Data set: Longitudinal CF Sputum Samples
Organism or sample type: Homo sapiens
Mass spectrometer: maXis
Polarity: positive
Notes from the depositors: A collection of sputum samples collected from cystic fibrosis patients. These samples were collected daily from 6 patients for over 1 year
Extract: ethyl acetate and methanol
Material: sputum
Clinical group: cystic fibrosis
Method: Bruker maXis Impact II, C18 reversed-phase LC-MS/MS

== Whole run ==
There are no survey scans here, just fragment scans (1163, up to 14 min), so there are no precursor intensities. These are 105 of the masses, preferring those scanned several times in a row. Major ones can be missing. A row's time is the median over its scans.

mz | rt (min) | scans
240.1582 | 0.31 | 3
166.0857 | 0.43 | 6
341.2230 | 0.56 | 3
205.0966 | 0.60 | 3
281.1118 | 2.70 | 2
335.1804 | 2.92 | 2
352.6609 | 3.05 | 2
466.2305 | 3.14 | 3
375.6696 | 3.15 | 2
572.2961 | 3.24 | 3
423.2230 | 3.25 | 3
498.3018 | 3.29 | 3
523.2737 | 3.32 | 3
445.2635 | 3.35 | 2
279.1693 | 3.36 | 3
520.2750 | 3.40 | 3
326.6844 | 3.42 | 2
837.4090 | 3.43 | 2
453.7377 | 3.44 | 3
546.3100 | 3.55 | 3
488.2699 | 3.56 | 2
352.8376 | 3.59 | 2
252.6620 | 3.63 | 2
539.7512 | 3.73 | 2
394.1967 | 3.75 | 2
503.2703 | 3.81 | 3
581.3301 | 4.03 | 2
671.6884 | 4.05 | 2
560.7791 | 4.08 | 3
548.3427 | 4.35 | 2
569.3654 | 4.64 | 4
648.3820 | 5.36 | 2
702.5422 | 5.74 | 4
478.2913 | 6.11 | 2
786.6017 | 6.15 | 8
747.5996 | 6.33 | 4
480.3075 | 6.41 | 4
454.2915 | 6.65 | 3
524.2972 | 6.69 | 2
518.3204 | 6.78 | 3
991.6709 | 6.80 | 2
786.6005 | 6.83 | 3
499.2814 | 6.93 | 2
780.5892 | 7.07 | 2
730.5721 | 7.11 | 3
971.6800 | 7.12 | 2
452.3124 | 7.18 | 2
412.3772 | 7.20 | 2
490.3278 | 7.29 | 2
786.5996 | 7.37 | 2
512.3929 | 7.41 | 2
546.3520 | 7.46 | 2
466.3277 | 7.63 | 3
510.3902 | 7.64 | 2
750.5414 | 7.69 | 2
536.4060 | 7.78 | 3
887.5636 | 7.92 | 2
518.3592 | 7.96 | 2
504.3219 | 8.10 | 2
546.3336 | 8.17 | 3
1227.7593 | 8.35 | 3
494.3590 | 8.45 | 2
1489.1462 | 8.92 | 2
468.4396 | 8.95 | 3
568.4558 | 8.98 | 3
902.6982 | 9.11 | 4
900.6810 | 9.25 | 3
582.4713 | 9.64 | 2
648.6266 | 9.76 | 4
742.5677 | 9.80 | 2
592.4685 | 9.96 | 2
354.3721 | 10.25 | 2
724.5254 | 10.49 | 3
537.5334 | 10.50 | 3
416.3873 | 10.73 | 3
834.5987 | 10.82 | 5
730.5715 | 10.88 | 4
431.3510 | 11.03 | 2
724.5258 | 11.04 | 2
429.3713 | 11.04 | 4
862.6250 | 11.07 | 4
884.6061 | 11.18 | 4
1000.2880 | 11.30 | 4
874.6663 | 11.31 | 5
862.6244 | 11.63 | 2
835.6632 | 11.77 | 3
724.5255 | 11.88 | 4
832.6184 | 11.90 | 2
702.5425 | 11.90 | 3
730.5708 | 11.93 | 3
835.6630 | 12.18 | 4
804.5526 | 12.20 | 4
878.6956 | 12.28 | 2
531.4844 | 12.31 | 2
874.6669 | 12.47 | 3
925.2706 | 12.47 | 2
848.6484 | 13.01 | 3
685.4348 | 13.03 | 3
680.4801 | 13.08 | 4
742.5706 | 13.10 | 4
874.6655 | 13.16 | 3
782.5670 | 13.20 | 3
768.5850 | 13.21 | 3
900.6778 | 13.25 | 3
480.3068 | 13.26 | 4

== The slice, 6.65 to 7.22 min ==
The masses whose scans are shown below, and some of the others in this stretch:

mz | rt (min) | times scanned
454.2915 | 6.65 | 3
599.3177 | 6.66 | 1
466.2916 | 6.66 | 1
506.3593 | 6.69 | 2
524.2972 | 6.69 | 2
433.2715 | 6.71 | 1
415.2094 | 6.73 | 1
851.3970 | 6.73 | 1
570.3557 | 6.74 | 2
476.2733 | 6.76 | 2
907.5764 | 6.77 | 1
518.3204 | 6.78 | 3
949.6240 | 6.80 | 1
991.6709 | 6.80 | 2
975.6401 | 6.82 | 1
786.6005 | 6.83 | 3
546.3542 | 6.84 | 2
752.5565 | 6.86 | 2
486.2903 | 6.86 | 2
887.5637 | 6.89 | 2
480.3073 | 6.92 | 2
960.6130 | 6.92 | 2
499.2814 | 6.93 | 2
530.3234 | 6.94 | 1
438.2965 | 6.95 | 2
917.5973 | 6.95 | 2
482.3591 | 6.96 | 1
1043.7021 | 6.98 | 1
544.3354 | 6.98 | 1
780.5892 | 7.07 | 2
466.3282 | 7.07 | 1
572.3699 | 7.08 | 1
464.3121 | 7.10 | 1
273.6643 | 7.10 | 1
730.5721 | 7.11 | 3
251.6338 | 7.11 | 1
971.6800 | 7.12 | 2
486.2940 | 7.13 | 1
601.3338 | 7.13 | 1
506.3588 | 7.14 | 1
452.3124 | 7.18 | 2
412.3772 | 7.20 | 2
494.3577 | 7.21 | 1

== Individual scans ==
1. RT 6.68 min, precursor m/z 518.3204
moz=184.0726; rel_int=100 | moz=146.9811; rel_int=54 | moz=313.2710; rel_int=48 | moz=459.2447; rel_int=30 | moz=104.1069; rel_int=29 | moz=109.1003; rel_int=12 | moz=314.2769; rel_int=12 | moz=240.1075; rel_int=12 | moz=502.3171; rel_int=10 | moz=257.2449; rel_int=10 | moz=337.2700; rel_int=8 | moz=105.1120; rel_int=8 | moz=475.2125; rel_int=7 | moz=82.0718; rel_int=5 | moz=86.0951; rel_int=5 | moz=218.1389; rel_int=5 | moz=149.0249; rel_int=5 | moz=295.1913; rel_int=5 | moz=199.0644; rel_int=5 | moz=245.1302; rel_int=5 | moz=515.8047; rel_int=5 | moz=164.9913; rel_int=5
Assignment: The ion is C24H50NNaO7P+. Class: Glycerophospholipids.
Peak assignments: 86.0951 = C5H12N+ | 104.1069 = C5H14NO+ | 109.1003 = C8H13+ | 146.9811 = C2H5NaO4P+ | 164.9913 = C2H7NaO5P+ | 337.2700 = C19H38NaO3+ (loss of C5H12NO4P)

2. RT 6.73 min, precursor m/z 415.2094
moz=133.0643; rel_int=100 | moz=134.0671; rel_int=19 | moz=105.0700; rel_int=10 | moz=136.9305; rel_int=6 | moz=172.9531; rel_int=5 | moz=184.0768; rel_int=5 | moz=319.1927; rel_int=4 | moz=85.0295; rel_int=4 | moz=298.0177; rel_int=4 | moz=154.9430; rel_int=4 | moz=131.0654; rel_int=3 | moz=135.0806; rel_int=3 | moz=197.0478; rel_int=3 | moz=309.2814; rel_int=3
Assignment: Best ion formula, uncertain: C24H31O6+. A better scan would help confirm this.
Peak assignments: 105.0700 = C8H9+ | 133.0643 = C9H9O+
Chance of each structure for C24H30O6 [M+H]+: 11% Dimethyldibenzylidene sorbitol, Cc1ccc(C2OC3COC(c4ccc(C)c(C)c4)OC3C(C(O)CO)O2)cc1C | 5% CCc1ccc(C2OC3COC(c4ccc(CC)cc4)OC3C(C(O)CO)O2)cc1 | 84% other

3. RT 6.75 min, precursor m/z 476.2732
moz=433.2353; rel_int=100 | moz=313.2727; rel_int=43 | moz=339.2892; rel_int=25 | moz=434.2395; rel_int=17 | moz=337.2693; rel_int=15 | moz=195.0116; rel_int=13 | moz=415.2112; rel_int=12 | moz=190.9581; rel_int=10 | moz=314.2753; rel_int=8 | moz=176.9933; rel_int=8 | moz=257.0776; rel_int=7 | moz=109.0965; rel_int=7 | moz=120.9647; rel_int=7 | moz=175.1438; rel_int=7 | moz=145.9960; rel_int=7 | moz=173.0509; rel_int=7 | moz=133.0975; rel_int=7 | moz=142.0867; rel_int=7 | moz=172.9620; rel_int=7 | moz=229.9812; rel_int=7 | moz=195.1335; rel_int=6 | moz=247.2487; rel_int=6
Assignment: The ion is C21H44NNaO7P+.

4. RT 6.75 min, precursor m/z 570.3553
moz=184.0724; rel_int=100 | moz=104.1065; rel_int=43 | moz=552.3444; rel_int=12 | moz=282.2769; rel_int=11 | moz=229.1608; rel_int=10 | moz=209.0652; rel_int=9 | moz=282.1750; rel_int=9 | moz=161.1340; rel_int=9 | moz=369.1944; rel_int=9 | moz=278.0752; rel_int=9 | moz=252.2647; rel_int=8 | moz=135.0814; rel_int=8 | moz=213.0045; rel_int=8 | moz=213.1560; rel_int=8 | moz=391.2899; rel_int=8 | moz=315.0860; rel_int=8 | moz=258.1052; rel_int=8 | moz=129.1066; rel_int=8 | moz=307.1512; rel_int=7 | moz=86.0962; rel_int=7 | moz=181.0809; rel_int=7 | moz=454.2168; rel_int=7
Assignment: Fragments are those of a lysophosphatidylcholine. Mass fits LPC 22:5, C30H52NO7P, as [M+H]+.
Peak assignments: 86.0962 = C5H12N+ | 104.1065 = C5H14NO+ | 552.3444 = C30H51NO6P+ (loss of H2O)

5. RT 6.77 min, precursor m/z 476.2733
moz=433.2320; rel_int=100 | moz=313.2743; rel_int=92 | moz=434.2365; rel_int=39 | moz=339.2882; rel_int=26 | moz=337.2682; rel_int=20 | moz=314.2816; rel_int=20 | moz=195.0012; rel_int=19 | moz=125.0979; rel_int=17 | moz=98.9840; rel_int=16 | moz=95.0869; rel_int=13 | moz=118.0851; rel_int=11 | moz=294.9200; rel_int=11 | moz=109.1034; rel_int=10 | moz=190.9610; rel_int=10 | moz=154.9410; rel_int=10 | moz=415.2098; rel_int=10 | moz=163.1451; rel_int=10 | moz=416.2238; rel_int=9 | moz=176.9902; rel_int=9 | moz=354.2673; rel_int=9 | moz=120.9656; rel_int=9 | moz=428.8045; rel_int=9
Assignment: Probably LPE 16:0, C21H44NO7P, as [M+Na]+.

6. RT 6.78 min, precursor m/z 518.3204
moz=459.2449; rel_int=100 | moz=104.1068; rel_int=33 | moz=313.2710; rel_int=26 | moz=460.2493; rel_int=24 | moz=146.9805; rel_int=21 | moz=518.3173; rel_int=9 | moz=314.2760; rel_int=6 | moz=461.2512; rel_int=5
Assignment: [M+Na]+ of LPC 16:0, C24H50NO7P.
Peak assignments: 104.1068 = C5H14NO+ | 146.9805 = C2H5NaO4P+ | 459.2449 = C21H41NaO7P+ (loss of C3H9N) | 518.3173 = C24H50NNaO7P+ precursor

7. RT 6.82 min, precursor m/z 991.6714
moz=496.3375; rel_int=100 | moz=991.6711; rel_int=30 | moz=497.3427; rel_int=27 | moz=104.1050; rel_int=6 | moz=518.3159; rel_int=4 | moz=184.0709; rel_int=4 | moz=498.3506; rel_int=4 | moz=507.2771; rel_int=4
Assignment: Comes out with scan 6, and the two masses fit one molecule, C24H50NO7P, as [M+Na]+ there and [2M+H]+ here. That would make the ion C48H101N2O14P2+.
Peak assignments: 496.3375 = C24H51NO7P+ | 991.6711 = C48H101N2O14P2+ precursor

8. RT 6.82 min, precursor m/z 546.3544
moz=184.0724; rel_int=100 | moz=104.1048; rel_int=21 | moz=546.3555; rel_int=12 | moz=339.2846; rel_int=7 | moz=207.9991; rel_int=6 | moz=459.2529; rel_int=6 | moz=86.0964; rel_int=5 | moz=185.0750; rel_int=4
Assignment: Ion C28H53NO7P+, likely [M+H]+ of C28H52NO7P; structure open. A better scan would help confirm this.
Peak assignments: 86.0964 = C5H12N+ | 207.9991 = C5H7NO6P+ | 546.3555 = C28H53NO7P+ precursor

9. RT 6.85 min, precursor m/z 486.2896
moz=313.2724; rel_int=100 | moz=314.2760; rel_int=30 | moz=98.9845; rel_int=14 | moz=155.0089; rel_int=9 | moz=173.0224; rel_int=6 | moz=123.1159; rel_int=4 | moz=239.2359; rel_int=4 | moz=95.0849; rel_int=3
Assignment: A weak lead: LPG 16:0, C22H45O9P, [M+H]+. What was isolated is the M+1 isotope of that ion.

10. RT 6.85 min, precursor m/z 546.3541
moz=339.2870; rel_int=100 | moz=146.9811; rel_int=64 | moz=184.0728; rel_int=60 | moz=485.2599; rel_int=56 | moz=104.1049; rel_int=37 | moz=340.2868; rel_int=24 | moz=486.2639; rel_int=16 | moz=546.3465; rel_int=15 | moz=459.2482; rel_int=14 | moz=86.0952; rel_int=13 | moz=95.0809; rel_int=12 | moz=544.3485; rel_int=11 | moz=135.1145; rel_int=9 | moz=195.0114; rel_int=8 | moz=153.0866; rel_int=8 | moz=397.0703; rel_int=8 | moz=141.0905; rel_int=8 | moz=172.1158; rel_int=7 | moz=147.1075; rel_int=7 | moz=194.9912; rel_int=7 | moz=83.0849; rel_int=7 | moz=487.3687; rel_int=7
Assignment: Ion C28H53NO7P+, likely [M+H]+ of C28H52NO7P; structure open.
Peak assignments: 83.0849 = C6H11+ | 86.0952 = C5H12N+ | 141.0905 = C8H13O2+ | 339.2870 = C21H39O3+ | 459.2482 = C23H40O7P+ (loss of C5H13N)

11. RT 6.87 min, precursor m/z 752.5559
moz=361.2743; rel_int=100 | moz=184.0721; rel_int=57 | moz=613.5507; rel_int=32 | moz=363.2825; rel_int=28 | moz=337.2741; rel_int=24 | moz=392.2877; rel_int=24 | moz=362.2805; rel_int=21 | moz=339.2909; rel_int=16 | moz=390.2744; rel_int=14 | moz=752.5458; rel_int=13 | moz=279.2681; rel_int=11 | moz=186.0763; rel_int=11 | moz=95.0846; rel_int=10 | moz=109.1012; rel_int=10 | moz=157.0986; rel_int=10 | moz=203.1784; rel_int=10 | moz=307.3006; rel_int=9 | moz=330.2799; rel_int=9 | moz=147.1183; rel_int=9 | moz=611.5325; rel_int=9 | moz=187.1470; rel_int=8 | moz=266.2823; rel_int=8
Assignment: Best ion formula, uncertain: C41H80NNaO7P+. Class: Glycerophospholipids. This ion alone may not settle the call.
Peak assignments: 95.0846 = C7H11+ | 109.1012 = C8H13+ | 187.1470 = C14H19+ | 203.1784 = C15H23+ | 266.2823 = C18H36N+ | 279.2681 = C19H35O+ | 337.2741 = C24H35N+• | 339.2909 = C24H37N+• | 361.2743 = C26H35N+• | 613.5507 = C39H74NaO3+ (loss of C2H6NO4P) | 752.5458 = C41H80NNaO7P+ precursor

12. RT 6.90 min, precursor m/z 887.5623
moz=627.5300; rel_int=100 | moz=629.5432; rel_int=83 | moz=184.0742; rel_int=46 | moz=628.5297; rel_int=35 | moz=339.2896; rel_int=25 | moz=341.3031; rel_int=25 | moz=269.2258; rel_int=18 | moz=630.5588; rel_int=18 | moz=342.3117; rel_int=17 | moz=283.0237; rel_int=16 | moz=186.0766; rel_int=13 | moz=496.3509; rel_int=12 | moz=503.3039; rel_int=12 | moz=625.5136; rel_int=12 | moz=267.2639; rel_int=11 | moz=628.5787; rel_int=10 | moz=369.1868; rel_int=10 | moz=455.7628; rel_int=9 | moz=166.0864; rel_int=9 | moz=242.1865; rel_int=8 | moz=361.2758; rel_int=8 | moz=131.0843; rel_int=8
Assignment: Formula: undetermined. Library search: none.

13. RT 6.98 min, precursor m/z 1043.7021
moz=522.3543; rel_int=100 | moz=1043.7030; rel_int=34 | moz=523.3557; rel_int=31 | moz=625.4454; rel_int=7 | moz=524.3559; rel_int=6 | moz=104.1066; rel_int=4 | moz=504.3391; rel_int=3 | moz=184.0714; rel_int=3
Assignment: The ion is C52H105N2O14P2+. This ion alone may not settle the call. Some main peaks are unassigned, so the spectrum may be mixed.

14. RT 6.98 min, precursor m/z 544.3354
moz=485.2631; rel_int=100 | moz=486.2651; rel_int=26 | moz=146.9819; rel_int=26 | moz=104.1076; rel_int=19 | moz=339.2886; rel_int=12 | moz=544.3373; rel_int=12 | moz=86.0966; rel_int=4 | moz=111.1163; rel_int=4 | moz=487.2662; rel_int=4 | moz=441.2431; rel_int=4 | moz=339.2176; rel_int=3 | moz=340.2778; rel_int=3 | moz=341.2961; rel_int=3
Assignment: Ion C26H52NNaO7P+, likely [M+Na]+ of C26H52NO7P; structure open. Class: Glycerophospholipids.
Peak assignments: 86.0966 = C5H12N+ | 104.1076 = C5H14NO+ | 111.1163 = C8H15+ | 146.9819 = C2H5NaO4P+ | 339.2886 = C21H39O3+ | 485.2631 = C23H43NaO7P+ (loss of C3H9N) | 544.3373 = C26H52NNaO7P+ precursor

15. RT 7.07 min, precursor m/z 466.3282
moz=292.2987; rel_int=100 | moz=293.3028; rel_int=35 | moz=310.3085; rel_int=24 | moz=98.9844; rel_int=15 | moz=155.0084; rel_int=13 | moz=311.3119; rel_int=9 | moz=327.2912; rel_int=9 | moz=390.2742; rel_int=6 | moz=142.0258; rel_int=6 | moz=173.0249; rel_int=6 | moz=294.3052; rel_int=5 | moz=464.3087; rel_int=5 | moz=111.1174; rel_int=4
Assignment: Ion C23H49NO6P+, likely [M+H]+ of C23H48NO6P; structure open. A better scan would help confirm this.
Peak assignments: 98.9844 = H4O4P+ | 142.0258 = C2H9NO4P+ | 292.2987 = C20H38N+ | 310.3085 = C20H40NO+ (loss of C3H9O5P) | 390.2742 = C20H41NO4P+ (loss of C3H8O2)

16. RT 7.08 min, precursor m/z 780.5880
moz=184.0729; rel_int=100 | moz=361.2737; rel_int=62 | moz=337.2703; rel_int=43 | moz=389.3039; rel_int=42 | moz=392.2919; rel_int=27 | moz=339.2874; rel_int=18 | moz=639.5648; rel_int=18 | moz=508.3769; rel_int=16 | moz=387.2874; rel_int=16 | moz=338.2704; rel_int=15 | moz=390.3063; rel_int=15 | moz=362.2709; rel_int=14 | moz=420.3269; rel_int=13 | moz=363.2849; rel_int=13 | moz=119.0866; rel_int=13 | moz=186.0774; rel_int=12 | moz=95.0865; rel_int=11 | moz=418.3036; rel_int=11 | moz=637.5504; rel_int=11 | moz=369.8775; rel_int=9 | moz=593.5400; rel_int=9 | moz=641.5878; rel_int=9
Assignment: Best ion formula, uncertain: C45H83NO7P+. Class: Glycerophospholipids.
Peak assignments: 339.2874 = C21H39O3+ | 387.2874 = C25H39O3+ | 389.3039 = C25H41O3+ | 637.5504 = C36H78O6P+ (loss of C9H5NO)

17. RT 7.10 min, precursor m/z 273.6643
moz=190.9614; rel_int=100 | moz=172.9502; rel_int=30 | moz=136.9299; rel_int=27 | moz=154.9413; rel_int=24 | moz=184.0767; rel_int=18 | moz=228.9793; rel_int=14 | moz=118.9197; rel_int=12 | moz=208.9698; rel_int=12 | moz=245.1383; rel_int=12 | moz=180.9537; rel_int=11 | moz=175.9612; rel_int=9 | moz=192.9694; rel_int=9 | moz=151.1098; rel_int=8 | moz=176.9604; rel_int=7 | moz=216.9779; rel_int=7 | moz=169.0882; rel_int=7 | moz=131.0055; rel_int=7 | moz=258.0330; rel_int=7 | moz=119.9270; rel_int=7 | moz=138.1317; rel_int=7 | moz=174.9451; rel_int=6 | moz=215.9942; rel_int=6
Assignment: Likely inorganic or metal-containing ion.

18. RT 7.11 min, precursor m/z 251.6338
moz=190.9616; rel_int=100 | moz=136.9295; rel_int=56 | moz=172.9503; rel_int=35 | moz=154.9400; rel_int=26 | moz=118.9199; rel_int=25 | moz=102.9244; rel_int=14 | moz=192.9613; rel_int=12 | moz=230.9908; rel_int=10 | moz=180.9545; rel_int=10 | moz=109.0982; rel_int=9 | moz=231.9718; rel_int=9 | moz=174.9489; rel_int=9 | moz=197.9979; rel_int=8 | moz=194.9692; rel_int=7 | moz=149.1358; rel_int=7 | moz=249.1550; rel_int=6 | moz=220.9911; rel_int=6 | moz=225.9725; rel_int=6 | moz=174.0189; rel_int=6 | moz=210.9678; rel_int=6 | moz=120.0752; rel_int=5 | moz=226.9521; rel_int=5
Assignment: Likely inorganic or metal-containing ion.

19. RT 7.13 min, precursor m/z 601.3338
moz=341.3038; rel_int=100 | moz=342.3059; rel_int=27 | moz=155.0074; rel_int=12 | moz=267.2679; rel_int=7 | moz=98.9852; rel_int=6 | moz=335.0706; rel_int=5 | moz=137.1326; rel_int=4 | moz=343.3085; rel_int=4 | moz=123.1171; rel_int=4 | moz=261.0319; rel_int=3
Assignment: A weak lead: LPI 18:0, C27H53O12P, [M+H]+.
Peak assignments: 267.2679 = C18H35O+ | 341.3038 = C21H41O3+

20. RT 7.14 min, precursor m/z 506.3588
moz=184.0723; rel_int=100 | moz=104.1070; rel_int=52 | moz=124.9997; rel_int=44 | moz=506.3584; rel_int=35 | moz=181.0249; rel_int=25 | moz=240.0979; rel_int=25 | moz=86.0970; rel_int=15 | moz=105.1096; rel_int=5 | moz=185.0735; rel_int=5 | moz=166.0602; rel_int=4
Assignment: The ion is C26H53NO6P+. Class: Glycerophospholipids.
Peak assignments: 86.0970 = C5H12N+ | 104.1070 = C5H14NO+ | 124.9997 = C2H6O4P+ | 181.0249 = C5H10O5P+ | 240.0979 = C8H19NO5P+ | 506.3584 = C26H53NO6P+ precursor

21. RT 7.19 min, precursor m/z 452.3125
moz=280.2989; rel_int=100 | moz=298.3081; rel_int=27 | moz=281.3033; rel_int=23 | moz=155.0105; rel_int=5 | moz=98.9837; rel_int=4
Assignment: Best ion formula, uncertain: C22H47NO6P+. A better scan would help confirm this.
Peak assignments: 155.0105 = C3H8O5P+ | 280.2989 = C19H38N+ (loss of C3H9O6P)

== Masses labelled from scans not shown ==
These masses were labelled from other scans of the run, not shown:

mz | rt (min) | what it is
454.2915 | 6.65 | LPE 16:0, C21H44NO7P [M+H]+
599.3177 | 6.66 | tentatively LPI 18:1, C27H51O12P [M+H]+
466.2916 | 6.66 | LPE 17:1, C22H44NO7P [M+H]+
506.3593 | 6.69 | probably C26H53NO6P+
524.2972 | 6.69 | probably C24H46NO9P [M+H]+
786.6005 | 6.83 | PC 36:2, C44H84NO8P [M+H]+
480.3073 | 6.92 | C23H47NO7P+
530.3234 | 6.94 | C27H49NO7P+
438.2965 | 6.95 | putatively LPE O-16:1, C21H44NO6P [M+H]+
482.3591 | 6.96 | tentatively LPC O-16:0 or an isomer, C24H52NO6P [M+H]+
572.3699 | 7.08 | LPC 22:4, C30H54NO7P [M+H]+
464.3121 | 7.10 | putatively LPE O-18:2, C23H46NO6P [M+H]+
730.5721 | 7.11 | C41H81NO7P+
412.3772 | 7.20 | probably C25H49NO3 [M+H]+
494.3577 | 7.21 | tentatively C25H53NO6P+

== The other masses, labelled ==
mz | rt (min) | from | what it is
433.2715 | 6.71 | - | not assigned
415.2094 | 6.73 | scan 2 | tentatively C24H31O6+
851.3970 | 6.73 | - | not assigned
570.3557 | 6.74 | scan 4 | LPC 22:5, C30H52NO7P [M+H]+
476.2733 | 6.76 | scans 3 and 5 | likely LPE 16:0, C21H44NO7P [M+Na]+
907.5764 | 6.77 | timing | probably [2M+H]+ of the molecule that gives 476.2733 (likely LPE 16:0)
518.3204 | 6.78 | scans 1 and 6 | LPC 16:0, C24H50NO7P [M+Na]+
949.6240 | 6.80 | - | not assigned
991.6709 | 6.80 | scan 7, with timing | probably [2M+H]+ of the molecule that gives 518.3204 (LPC 16:0)
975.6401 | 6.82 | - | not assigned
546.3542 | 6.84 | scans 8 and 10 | probably C28H52NO7P [M+H]+
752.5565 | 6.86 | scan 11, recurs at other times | tentatively C41H80NNaO7P+ (perhaps background, or a peak's tail)
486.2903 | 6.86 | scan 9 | perhaps an isotope peak of C22H46O9P+
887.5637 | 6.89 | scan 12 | not assigned
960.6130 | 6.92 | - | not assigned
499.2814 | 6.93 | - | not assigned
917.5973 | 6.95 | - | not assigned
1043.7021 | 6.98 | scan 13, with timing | probably [2M+H]+ of the molecule that gives 544.3354 (C26H52NO7P)
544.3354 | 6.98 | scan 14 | probably C26H52NO7P [M+Na]+
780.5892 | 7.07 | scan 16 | tentatively C45H83NO7P+
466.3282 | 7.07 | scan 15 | probably C23H48NO6P [M+H]+
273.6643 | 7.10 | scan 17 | probably an inorganic or metal-containing ion
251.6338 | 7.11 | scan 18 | probably an inorganic or metal-containing ion
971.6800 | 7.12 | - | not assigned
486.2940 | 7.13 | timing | probably [M+Na]+ of the molecule that gives 464.3121 (putatively LPE O-18:2)
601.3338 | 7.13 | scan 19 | tentatively LPI 18:0, C27H53O12P [M+H]+
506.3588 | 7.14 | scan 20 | C26H53NO6P+
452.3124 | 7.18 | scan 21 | tentatively C22H47NO6P+

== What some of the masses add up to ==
- At 6.76 min, 2 masses probably come from one molecule, likely LPE 16:0 (C21H44NO7P): 476.2733 [M+Na]+ and 907.5764 [2M+H]+.
- At 6.78 min, 2 masses probably come from one molecule, LPC 16:0 (C24H50NO7P): 518.3204 [M+Na]+ and 991.6709 [2M+H]+.
- At 6.98 min, 2 masses probably come from one molecule, C26H52NO7P: 544.3354 [M+Na]+ and 1043.7021 [2M+H]+.
- At 7.10 min, 2 masses probably come from one molecule, putatively LPE O-18:2 (C23H46NO6P): 464.3121 [M+H]+ and 486.2940 [M+Na]+.